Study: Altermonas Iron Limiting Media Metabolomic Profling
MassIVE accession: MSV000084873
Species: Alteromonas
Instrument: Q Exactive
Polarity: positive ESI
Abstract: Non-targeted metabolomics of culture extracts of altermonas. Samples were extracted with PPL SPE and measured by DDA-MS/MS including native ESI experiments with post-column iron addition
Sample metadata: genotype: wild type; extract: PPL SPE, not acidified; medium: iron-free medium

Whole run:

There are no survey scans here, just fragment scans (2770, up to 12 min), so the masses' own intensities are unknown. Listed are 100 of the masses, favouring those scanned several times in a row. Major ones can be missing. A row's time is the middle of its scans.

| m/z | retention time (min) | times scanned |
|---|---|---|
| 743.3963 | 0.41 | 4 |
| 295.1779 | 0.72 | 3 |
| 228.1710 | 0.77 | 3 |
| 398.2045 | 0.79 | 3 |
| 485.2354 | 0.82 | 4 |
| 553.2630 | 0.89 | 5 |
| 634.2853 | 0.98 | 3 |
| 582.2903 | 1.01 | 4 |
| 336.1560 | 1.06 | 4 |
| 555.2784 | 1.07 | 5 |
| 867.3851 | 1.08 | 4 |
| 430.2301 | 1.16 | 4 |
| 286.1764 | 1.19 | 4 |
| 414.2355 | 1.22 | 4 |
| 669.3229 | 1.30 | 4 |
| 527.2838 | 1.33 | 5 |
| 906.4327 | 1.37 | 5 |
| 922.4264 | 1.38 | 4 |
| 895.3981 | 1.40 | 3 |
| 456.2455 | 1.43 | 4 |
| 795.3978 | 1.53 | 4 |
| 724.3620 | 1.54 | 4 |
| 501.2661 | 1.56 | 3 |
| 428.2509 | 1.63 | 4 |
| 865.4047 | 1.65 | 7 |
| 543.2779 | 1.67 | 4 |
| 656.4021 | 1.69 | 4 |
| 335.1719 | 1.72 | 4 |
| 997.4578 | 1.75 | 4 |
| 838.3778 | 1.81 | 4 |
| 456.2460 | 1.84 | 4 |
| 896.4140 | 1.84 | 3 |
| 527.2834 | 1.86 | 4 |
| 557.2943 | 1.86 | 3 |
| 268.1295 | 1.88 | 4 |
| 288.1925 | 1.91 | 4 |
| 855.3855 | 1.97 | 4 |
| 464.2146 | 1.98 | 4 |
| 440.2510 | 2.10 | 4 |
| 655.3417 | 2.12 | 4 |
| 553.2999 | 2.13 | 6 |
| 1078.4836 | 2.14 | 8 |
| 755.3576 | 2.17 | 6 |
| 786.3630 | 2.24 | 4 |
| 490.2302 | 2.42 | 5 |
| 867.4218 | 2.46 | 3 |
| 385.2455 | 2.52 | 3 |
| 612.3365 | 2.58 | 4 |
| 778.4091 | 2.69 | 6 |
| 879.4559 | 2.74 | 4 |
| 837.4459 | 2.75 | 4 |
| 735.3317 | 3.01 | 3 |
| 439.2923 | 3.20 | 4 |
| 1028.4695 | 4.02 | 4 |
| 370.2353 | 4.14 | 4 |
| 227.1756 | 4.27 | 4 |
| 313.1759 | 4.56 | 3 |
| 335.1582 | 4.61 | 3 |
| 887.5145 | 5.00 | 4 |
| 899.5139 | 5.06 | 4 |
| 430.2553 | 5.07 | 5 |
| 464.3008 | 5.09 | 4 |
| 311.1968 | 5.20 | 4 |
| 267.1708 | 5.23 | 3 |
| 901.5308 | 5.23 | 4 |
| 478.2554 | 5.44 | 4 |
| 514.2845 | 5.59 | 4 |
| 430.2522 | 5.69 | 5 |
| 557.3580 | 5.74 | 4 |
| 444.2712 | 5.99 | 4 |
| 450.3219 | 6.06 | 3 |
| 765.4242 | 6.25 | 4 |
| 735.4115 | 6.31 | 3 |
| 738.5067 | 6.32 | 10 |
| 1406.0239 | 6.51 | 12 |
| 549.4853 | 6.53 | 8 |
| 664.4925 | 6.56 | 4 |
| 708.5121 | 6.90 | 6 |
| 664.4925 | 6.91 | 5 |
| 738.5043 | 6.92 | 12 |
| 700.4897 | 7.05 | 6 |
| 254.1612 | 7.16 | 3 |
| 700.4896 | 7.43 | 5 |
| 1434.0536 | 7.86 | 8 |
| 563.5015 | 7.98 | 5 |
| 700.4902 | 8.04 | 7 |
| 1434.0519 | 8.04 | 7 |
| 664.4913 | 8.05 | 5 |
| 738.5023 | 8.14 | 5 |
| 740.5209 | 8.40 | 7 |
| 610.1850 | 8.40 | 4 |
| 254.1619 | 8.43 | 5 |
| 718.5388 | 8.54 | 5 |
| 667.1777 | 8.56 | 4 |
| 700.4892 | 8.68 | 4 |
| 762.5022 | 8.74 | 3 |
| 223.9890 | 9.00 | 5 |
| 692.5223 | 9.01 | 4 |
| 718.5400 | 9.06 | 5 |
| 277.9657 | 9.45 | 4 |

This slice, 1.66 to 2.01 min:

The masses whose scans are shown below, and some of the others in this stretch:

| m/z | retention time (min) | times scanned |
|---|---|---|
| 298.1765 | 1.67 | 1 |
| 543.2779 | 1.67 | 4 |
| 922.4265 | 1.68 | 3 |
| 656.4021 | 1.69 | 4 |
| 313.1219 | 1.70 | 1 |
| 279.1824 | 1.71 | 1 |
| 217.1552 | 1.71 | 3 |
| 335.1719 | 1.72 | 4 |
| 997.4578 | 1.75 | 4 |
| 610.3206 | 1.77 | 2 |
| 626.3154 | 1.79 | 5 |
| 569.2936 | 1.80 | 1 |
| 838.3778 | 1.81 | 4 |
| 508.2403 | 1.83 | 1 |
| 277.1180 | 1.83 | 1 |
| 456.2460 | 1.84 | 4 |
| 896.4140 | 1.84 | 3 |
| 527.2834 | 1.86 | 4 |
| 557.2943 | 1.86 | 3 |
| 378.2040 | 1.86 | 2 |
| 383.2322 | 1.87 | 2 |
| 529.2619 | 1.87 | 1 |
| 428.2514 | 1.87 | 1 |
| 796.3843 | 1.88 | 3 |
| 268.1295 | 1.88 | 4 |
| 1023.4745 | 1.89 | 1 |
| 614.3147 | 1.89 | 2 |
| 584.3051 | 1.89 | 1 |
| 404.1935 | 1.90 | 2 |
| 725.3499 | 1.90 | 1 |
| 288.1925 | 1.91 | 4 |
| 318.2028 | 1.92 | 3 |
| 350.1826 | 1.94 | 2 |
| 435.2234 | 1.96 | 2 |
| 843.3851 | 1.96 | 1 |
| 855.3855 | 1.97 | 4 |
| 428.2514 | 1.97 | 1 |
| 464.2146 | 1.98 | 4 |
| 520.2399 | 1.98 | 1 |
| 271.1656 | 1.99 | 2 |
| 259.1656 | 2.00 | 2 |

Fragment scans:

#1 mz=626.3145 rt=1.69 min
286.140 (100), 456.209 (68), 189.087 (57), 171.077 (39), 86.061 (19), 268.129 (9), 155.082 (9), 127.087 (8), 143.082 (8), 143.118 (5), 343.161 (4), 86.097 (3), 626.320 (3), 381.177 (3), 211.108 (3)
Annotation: Likely formula C27H43N7O10 ([M+H]+, ion C27H44N7O10+).
Peaks:
86.061 = C4H8NO+
127.087 = C6H11N2O+
143.082 = C6H11N2O2+
143.118 = C7H15N2O+
155.082 = C7H11N2O2+
171.077 = C7H11N2O3+
189.087 = C7H13N2O4+
268.129 = C12H18N3O4+
286.140 = C12H20N3O5+
456.209 = C19H30N5O8+ (loss of C8H14N2O2)
626.320 = C27H44N7O10+ (precursor)

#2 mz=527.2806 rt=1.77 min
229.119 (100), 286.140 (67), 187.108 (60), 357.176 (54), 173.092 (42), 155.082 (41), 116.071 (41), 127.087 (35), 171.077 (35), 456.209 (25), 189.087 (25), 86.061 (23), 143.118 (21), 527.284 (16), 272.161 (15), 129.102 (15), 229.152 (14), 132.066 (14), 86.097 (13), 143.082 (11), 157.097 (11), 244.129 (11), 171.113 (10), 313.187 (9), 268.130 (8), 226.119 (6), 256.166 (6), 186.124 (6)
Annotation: Best ion formula, uncertain: C23H39N6O8+. This scan alone may not settle the call.
Peaks:
86.061 = C4H8NO+
86.097 = C5H12N+
116.071 = C5H10NO2+
127.087 = C6H11N2O+
129.102 = C6H13N2O+
132.066 = C5H10NO3+
143.082 = C6H11N2O2+
143.118 = C7H15N2O+
155.082 = C7H11N2O2+
157.097 = C7H13N2O2+
171.077 = C7H11N2O3+
171.113 = C8H15N2O2+
173.092 = C7H13N2O3+
186.124 = C8H16N3O2+
187.108 = C8H15N2O3+
189.087 = C7H13N2O4+
226.119 = C10H16N3O3+
229.119 = C10H17N2O4+
244.129 = C10H18N3O4+
256.166 = C12H22N3O3+
268.130 = C12H18N3O4+
272.161 = C12H22N3O4+
286.140 = C12H20N3O5+
456.209 = C19H30N5O8+ (loss of C4H9N)
527.284 = C23H39N6O8+ (precursor)

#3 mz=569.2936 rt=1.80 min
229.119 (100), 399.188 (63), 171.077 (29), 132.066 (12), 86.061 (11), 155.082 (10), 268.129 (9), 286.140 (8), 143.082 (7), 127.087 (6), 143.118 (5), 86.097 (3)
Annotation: Likely formula C25H40N6O9 ([M+H]+, ion C25H41N6O9+).
Ranked candidates for C25H40N6O9 [M+H]+:
CC(C)CC(NC(=O)CN)C(=O)N1CC(O)CC1C(=O)NCC(=O)N1CCCC1C(=O)N1CC(O)CC1C(=O)O (in silico), p=0.08
CCC(C)C(NC(=O)CN)C(=O)N1CC(O)CC1C(=O)NCC(=O)N1CCCC1C(=O)N1CC(O)CC1C(=O)O (in silico), p=0.03
none of these, p=0.89
Peaks:
86.061 = C4H8NO+
127.087 = C6H11N2O+
132.066 = C5H10NO3+
143.082 = C6H11N2O2+
143.118 = C7H15N2O+
155.082 = C7H11N2O2+
171.077 = C7H11N2O3+
229.119 = C10H17N2O4+
268.129 = C12H18N3O4+
286.140 = C12H20N3O5+
399.188 = C17H27N4O7+ (loss of C8H14N2O2)

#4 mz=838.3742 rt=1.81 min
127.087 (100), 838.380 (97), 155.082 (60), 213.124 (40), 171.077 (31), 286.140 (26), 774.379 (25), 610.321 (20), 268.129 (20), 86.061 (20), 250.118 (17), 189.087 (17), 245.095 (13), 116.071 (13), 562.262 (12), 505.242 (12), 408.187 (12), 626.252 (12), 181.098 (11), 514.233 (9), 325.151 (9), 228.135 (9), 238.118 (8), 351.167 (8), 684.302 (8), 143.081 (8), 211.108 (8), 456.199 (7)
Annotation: Low-mass fragments fit 171.077 C7H11N2O3+, 155.082 C7H11N2O2+, 143.081 C6H11N2O2+, 127.087 C6H11N2O+, 116.071 C5H10NO2+, 86.061 C4H8NO+.

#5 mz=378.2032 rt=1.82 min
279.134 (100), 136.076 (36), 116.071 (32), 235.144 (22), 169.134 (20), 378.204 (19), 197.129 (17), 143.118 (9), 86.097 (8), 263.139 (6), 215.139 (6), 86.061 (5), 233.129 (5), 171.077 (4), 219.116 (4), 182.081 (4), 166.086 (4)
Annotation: Likely formula C19H27N3O5 ([M+H]+, ion C19H28N3O5+). Class: Carboxylic acids and derivatives.
Ranked candidates for C19H27N3O5 [M+H]+:
Val-Tyr-Pro, CC(C)C(N)C(=O)NC(Cc1ccc(O)cc1)C(=O)N1CCCC1C(=O)O, p=0.12
Val-Pro-Tyr, CC(C)C(N)C(=O)N1CCCC1C(=O)NC(Cc1ccc(O)cc1)C(=O)O, p=0.07
none of these, p=0.81
Peaks:
86.061 = C4H8NO+
86.097 = C5H12N+
116.071 = C5H10NO2+
136.076 = C8H10NO+
143.118 = C7H15N2O+
169.134 = C9H17N2O+
171.077 = C7H11N2O3+
197.129 = C10H17N2O2+ (loss of C9H11NO3)
215.139 = C10H19N2O3+ (loss of C9H9NO2)
233.129 = C13H17N2O2+ (loss of C6H11NO3)
235.144 = C13H19N2O2+ (loss of C6H9NO3)
263.139 = C14H19N2O3+ (loss of C5H9NO2)
279.134 = C14H19N2O4+ (loss of C5H9NO)
378.204 = C19H28N3O5+ (precursor)

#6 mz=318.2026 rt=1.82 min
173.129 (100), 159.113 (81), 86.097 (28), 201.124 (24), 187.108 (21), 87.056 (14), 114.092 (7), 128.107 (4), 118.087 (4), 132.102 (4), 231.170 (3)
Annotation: Level 3: related to the [M+H]+ ion of Ser-Ile, CCC(C)C(NC(=O)C(N)CO)C(=O)O, with +C5H9NO (+99.0684 Da). 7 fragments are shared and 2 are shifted. That gives C14H27N3O5 ([M+H]+). The formula is firmer than the structure.
Peaks:
86.097 = C5H12N+
87.056 = C3H7N2O+
118.087 = C5H12NO2+
128.107 = C7H14NO+ (loss of C7H14N2O4)
132.102 = C6H14NO2+ (loss of C8H14N2O3)
159.113 = C7H15N2O2+ (loss of C7H13NO3)
173.129 = C8H17N2O2+ (loss of C6H11NO3)
187.108 = C8H15N2O3+ (loss of C6H13NO2)
201.124 = C9H17N2O3+ (loss of C5H11NO2)
231.170 = C11H23N2O3+ (loss of C3H5NO2)

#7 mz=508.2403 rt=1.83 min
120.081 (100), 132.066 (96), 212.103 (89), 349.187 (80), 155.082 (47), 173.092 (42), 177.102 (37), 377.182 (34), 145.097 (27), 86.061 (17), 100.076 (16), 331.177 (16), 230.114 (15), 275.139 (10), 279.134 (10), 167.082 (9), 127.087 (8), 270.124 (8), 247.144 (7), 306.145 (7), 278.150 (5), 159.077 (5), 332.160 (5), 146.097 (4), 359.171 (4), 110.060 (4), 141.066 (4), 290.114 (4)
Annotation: Tentative formulas, best first: C23H34N5O8+ 0.20. Low-mass fragments fit 173.092 C7H13N2O3+, 167.082 C8H11N2O2+, 159.077 C6H11N2O3+, 155.082 C7H11N2O2+, 145.097 C6H13N2O2+, 132.066 C5H10NO3+, 127.087 C6H11N2O+, 120.081 C8H10N+, 100.076 C5H10NO+, 86.061 C4H8NO+.

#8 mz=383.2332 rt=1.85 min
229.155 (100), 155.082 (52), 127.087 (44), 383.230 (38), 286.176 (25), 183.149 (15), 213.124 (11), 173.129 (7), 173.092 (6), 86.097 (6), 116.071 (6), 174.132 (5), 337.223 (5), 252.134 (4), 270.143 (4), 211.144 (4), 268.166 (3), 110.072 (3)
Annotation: Tentative formulas, best first: C23H31N2O3+ 0.62. Top candidate: [M+H]+ of C23H30N2O3. If C23H31N2O3+: assigned product ions: 229.155 C11H21N2O3+, 213.124 C10H17N2O3+, 183.149 C10H19N2O+, 173.129 C8H17N2O2+, 173.092 C7H13N2O3+, 155.082 C7H11N2O2+, 127.087 C6H11N2O+, 116.071 C5H10NO2+, 86.097 C5H12N+.

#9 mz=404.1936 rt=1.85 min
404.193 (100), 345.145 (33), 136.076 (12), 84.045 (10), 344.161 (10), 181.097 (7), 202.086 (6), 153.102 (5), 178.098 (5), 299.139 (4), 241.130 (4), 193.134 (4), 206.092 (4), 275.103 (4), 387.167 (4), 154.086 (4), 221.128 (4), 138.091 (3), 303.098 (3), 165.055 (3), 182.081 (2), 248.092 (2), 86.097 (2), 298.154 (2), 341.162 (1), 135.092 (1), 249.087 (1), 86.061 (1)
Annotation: Likely formula C19H25N5O5 ([M+H]+, ion C19H26N5O5+). This scan alone may not settle the call.
Peaks:
84.045 = C4H6NO+
86.097 = C5H12N+
136.076 = C8H10NO+
138.091 = C8H12NO+
153.102 = C8H13N2O+
154.086 = C8H12NO2+
165.055 = C9H9O3+
178.098 = C9H12N3O+
181.097 = C9H13N2O2+
182.081 = C9H12NO3+
193.134 = C11H17N2O+
202.086 = C12H12NO2+
206.092 = C10H12N3O2+ (loss of C9H14N2O3)
221.128 = C12H17N2O2+ (loss of C7H9N3O3)
241.130 = C10H17N4O3+ (loss of C9H9NO2)
248.092 = C13H14NO4+ (loss of C6H12N4O)
275.103 = C14H15N2O4+ (loss of C5H11N3O)
298.154 = C17H20N3O2+ (loss of C2H6N2O3)
299.139 = C17H19N2O3+ (loss of C2H7N3O2)
303.098 = C15H15N2O5+ (loss of C4H11N3)
344.161 = C18H22N3O4+ (loss of CH4N2O)
345.145 = C18H21N2O5+ (loss of CH5N3)
387.167 = C19H23N4O5+ (loss of NH3)
404.193 = C19H26N5O5+ (precursor)

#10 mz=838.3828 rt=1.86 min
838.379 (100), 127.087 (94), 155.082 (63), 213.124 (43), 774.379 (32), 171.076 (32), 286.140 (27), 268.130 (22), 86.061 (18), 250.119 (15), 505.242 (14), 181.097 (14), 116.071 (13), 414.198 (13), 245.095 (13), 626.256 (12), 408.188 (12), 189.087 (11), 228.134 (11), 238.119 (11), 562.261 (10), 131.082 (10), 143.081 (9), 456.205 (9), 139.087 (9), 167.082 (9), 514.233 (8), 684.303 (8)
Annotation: Low-mass fragments fit 171.076 C7H11N2O3+, 167.082 C8H11N2O2+, 155.082 C7H11N2O2+, 143.081 C6H11N2O2+, 139.087 C7H11N2O+, 131.082 C5H11N2O2+, 127.087 C6H11N2O+, 116.071 C5H10NO2+, 86.061 C4H8NO+.

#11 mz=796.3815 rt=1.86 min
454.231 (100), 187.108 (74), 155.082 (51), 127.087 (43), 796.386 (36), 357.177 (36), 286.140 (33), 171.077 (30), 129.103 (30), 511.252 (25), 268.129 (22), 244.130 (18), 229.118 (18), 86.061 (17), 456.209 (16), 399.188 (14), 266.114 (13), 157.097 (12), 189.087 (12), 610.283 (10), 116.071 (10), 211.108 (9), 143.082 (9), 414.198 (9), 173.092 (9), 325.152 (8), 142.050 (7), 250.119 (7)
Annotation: Best ion formula, uncertain: C34H54N9O13+.
Peaks:
86.061 = C4H8NO+
116.071 = C5H10NO2+
127.087 = C6H11N2O+
129.103 = C6H13N2O+
142.050 = C6H8NO3+
143.082 = C6H11N2O2+
155.082 = C7H11N2O2+
157.097 = C7H13N2O2+
171.077 = C7H11N2O3+
173.092 = C7H13N2O3+
187.108 = C8H15N2O3+
189.087 = C7H13N2O4+
211.108 = C10H15N2O3+
229.118 = C10H17N2O4+
244.130 = C10H18N3O4+
250.119 = C12H16N3O3+
266.114 = C12H16N3O4+
268.129 = C12H18N3O4+
286.140 = C12H20N3O5+
610.283 = C26H40N7O10+ (loss of C8H14N2O3)
796.386 = C34H54N9O13+ (precursor)

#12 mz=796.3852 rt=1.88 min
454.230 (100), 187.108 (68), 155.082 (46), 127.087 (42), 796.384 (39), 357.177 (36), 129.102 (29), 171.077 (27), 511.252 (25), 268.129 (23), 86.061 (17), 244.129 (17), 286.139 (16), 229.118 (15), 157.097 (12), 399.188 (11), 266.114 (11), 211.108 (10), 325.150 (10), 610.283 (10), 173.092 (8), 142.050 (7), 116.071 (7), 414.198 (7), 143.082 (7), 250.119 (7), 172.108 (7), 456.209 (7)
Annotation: Best ion formula, uncertain: C34H54N9O13+.
Peaks:
86.061 = C4H8NO+
116.071 = C5H10NO2+
127.087 = C6H11N2O+
129.102 = C6H13N2O+
142.050 = C6H8NO3+
143.082 = C6H11N2O2+
155.082 = C7H11N2O2+
157.097 = C7H13N2O2+
171.077 = C7H11N2O3+
172.108 = C7H14N3O2+
173.092 = C7H13N2O3+
187.108 = C8H15N2O3+
211.108 = C10H15N2O3+
229.118 = C10H17N2O4+
244.129 = C10H18N3O4+
250.119 = C12H16N3O3+
266.114 = C12H16N3O4+
268.129 = C12H18N3O4+
286.139 = C12H20N3O5+
610.283 = C26H40N7O10+ (loss of C8H14N2O3)
796.384 = C34H54N9O13+ (precursor)

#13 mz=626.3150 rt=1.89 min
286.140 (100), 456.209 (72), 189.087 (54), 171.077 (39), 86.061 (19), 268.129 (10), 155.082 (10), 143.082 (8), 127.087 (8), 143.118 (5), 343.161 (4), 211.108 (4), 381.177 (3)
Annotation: Likely formula C27H43N7O10 ([M+H]+, ion C27H44N7O10+).
Peaks:
86.061 = C4H8NO+
127.087 = C6H11N2O+
143.082 = C6H11N2O2+
143.118 = C7H15N2O+
155.082 = C7H11N2O2+
171.077 = C7H11N2O3+
189.087 = C7H13N2O4+
268.129 = C12H18N3O4+
286.140 = C12H20N3O5+
456.209 = C19H30N5O8+ (loss of C8H14N2O2)

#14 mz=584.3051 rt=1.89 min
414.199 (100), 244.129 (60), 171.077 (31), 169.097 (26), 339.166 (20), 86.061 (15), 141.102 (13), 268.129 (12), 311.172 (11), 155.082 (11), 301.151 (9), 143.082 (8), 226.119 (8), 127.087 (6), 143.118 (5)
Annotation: Best ion formula, uncertain: C25H42N7O9+.
Peaks:
86.061 = C4H8NO+
127.087 = C6H11N2O+
141.102 = C7H13N2O+
143.082 = C6H11N2O2+
143.118 = C7H15N2O+
155.082 = C7H11N2O2+
169.097 = C8H13N2O2+
171.077 = C7H11N2O3+
226.119 = C10H16N3O3+
244.129 = C10H18N3O4+
268.129 = C12H18N3O4+
414.199 = C17H28N5O7+ (loss of C8H14N2O2)

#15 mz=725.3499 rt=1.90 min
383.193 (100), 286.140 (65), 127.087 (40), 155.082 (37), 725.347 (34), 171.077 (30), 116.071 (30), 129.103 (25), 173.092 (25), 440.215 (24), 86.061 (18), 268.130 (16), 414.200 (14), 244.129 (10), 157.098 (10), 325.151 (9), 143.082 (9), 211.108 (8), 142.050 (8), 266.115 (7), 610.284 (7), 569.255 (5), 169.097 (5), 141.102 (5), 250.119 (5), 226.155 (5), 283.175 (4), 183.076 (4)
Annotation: Best ion formula, uncertain: C31H49N8O12+. This ion alone may not settle the call.
Peaks:
86.061 = C4H8NO+
116.071 = C5H10NO2+
127.087 = C6H11N2O+
129.103 = C6H13N2O+
141.102 = C7H13N2O+
142.050 = C6H8NO3+
143.082 = C6H11N2O2+
155.082 = C7H11N2O2+
157.098 = C7H13N2O2+
169.097 = C8H13N2O2+
171.077 = C7H11N2O3+
173.092 = C7H13N2O3+
183.076 = C8H11N2O3+
211.108 = C10H15N2O3+
226.155 = C11H20N3O2+
244.129 = C10H18N3O4+
250.119 = C12H16N3O3+
268.130 = C12H18N3O4+
283.175 = C12H27O7+
286.140 = C12H20N3O5+
414.200 = C17H28N5O7+
610.284 = C26H40N7O10+ (loss of C5H9NO2)
725.347 = C31H49N8O12+ (precursor)

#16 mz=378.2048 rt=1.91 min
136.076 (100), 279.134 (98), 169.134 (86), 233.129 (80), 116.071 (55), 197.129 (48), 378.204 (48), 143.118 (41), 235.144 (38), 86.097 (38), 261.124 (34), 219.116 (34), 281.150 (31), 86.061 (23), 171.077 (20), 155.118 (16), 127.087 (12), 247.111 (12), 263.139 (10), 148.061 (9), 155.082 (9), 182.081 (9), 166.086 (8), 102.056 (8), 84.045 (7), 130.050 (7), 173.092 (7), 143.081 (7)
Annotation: Low-mass fragments fit 173.092 C7H13N2O3+, 171.077 C7H11N2O3+, 169.134 C9H17N2O+, 155.118 C8H15N2O+, 155.082 C7H11N2O2+, 148.061 C5H10NO4+, 143.118 C7H15N2O+, 143.081 C6H11N2O2+, 136.076 C8H10NO+, 130.050 C5H8NO3+, 127.087 C6H11N2O+, 116.071 C5H10NO2+, 102.056 C4H8NO2+, 86.097 C5H12N+, 86.061 C4H8NO+, 84.045 C4H6NO+.

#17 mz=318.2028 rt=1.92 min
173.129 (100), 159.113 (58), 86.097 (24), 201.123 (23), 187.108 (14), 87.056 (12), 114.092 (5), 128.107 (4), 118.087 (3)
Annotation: Likely formula C14H27N3O5 ([M+H]+, ion C14H28N3O5+). Class: Carboxylic acids and derivatives.
Ranked candidates for C14H27N3O5 [M+H]+:
Ser-Val-Ile, CCC(C)C(NC(=O)C(NC(=O)C(N)CO)C(C)C)C(=O)O, p=0.20
Ser-Val-Leu, CC(C)CC(NC(=O)C(NC(=O)C(N)CO)C(C)C)C(=O)O, p=0.15
Ser-Leu-Val, CC(C)CC(NC(=O)C(N)CO)C(=O)NC(C(=O)O)C(C)C, p=0.07
none of these, p=0.58
Peaks:
86.097 = C5H12N+
87.056 = C3H7N2O+
114.092 = C6H12NO+
159.113 = C7H15N2O2+ (loss of C7H13NO3)
173.129 = C8H17N2O2+ (loss of C6H11NO3)
187.108 = C8H15N2O3+ (loss of C6H13NO2)
201.123 = C9H17N2O3+ (loss of C5H11NO2)

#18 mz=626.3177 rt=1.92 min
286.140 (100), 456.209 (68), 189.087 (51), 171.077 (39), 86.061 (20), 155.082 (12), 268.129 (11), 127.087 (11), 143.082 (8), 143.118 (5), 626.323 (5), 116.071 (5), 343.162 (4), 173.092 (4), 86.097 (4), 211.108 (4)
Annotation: Likely formula C27H43N7O10 ([M+H]+, ion C27H44N7O10+).
Peaks:
86.061 = C4H8NO+
116.071 = C5H10NO2+
127.087 = C6H11N2O+
143.082 = C6H11N2O2+
143.118 = C7H15N2O+
155.082 = C7H11N2O2+
171.077 = C7H11N2O3+
189.087 = C7H13N2O4+
268.129 = C12H18N3O4+
286.140 = C12H20N3O5+
343.162 = C14H23N4O6+
456.209 = C19H30N5O8+ (loss of C8H14N2O2)

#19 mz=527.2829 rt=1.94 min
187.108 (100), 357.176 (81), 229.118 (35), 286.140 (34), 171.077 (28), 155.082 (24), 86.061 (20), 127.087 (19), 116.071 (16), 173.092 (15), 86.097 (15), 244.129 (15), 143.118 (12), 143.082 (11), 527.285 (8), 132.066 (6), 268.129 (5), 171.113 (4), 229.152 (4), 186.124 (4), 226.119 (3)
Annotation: Likely formula C23H38N6O8 ([M+H]+, ion C23H39N6O8+). This scan alone may not settle the call.
Ranked candidates for C23H38N6O8 [M+H]+:
CC(C)CC(NC(=O)CN)C(=O)N1CC(O)CC1C(=O)NCC(=O)N1CCCC1C(=O)NC(C)C(=O)O (in silico), p=0.07
CCC(C)C(NC(=O)CN)C(=O)N1CC(O)CC1C(=O)NCC(=O)N1CCCC1C(=O)NC(C)C(=O)O (in silico), p=0.04
none of these, p=0.89
Peaks:
86.061 = C4H8NO+
86.097 = C5H12N+
116.071 = C5H10NO2+
127.087 = C6H11N2O+
132.066 = C5H10NO3+
143.082 = C6H11N2O2+
143.118 = C7H15N2O+
155.082 = C7H11N2O2+
171.077 = C7H11N2O3+
171.113 = C8H15N2O2+
173.092 = C7H13N2O3+
187.108 = C8H15N2O3+
229.118 = C10H17N2O4+
244.129 = C10H18N3O4+
268.129 = C12H18N3O4+
286.140 = C12H20N3O5+
357.176 = C15H25N4O6+ (loss of C8H14N2O2)
527.285 = C23H39N6O8+ (precursor)

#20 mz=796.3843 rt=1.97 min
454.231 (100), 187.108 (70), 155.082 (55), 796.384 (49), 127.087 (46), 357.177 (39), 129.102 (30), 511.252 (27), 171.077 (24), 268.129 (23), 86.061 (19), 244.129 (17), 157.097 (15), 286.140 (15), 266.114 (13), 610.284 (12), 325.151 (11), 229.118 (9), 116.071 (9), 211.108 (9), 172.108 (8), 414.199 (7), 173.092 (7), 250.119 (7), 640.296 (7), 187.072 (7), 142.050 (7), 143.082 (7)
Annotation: Best ion formula, uncertain: C34H54N9O13+.
Peaks:
86.061 = C4H8NO+
116.071 = C5H10NO2+
127.087 = C6H11N2O+
129.102 = C6H13N2O+
142.050 = C6H8NO3+
143.082 = C6H11N2O2+
155.082 = C7H11N2O2+
157.097 = C7H13N2O2+
171.077 = C7H11N2O3+
172.108 = C7H14N3O2+
173.092 = C7H13N2O3+
187.108 = C8H15N2O3+
211.108 = C10H15N2O3+
229.118 = C10H17N2O4+
244.129 = C10H18N3O4+
250.119 = C12H16N3O3+
266.114 = C12H16N3O4+
268.129 = C12H18N3O4+
286.140 = C12H20N3O5+
610.284 = C26H40N7O10+ (loss of C8H14N2O3)
796.384 = C34H54N9O13+ (precursor)

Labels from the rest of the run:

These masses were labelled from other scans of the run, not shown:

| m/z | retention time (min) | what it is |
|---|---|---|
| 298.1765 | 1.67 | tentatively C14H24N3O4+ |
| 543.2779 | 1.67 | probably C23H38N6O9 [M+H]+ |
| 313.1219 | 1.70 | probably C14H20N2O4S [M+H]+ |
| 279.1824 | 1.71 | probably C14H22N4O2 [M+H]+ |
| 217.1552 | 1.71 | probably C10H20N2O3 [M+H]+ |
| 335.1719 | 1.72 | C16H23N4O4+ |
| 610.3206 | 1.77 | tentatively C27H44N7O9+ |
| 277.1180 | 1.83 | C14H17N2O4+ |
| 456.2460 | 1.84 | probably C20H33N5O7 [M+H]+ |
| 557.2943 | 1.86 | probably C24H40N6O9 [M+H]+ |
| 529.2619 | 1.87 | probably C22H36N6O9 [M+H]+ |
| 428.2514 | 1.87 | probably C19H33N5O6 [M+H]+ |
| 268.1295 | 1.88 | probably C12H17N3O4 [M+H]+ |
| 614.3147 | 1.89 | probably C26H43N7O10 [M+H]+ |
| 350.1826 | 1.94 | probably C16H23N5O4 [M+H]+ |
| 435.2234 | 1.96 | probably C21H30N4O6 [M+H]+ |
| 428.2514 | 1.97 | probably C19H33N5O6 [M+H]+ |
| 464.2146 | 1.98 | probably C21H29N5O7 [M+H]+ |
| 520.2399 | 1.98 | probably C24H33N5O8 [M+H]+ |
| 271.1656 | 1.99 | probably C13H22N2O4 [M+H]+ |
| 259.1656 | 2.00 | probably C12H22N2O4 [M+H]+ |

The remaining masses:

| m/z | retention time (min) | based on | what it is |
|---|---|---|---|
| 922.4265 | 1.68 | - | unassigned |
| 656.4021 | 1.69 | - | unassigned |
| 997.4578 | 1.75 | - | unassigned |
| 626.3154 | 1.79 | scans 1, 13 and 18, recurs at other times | probably C27H43N7O10 [M+H]+ (perhaps background, or a peak's tail) |
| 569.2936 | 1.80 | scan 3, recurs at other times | probably C25H40N6O9 [M+H]+ (perhaps background, or a peak's tail) |
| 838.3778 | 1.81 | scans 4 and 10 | unassigned |
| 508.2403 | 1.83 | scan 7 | unassigned |
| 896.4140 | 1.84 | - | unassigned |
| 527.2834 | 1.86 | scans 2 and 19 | probably C23H38N6O8 [M+H]+ |
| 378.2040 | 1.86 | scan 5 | probably C19H27N3O5 [M+H]+ |
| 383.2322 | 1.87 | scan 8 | unassigned |
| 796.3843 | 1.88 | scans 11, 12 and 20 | tentatively C34H54N9O13+ |
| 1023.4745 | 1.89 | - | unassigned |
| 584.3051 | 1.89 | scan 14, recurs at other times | tentatively C25H42N7O9+ (perhaps background, or a peak's tail) |
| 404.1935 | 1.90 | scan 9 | probably C19H25N5O5 [M+H]+ |
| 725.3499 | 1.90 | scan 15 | tentatively C31H49N8O12+ |
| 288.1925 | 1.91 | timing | probably [M+NH4]+ of the molecule that gives 271.1656 (C13H22N2O4) |
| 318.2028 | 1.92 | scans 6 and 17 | probably C14H27N3O5 [M+H]+ |
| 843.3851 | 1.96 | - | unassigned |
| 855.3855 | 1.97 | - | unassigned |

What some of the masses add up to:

- At 1.99 min, 2 masses probably come from one molecule, C13H22N2O4: 271.1656 [M+H]+ and 288.1925 [M+NH4]+.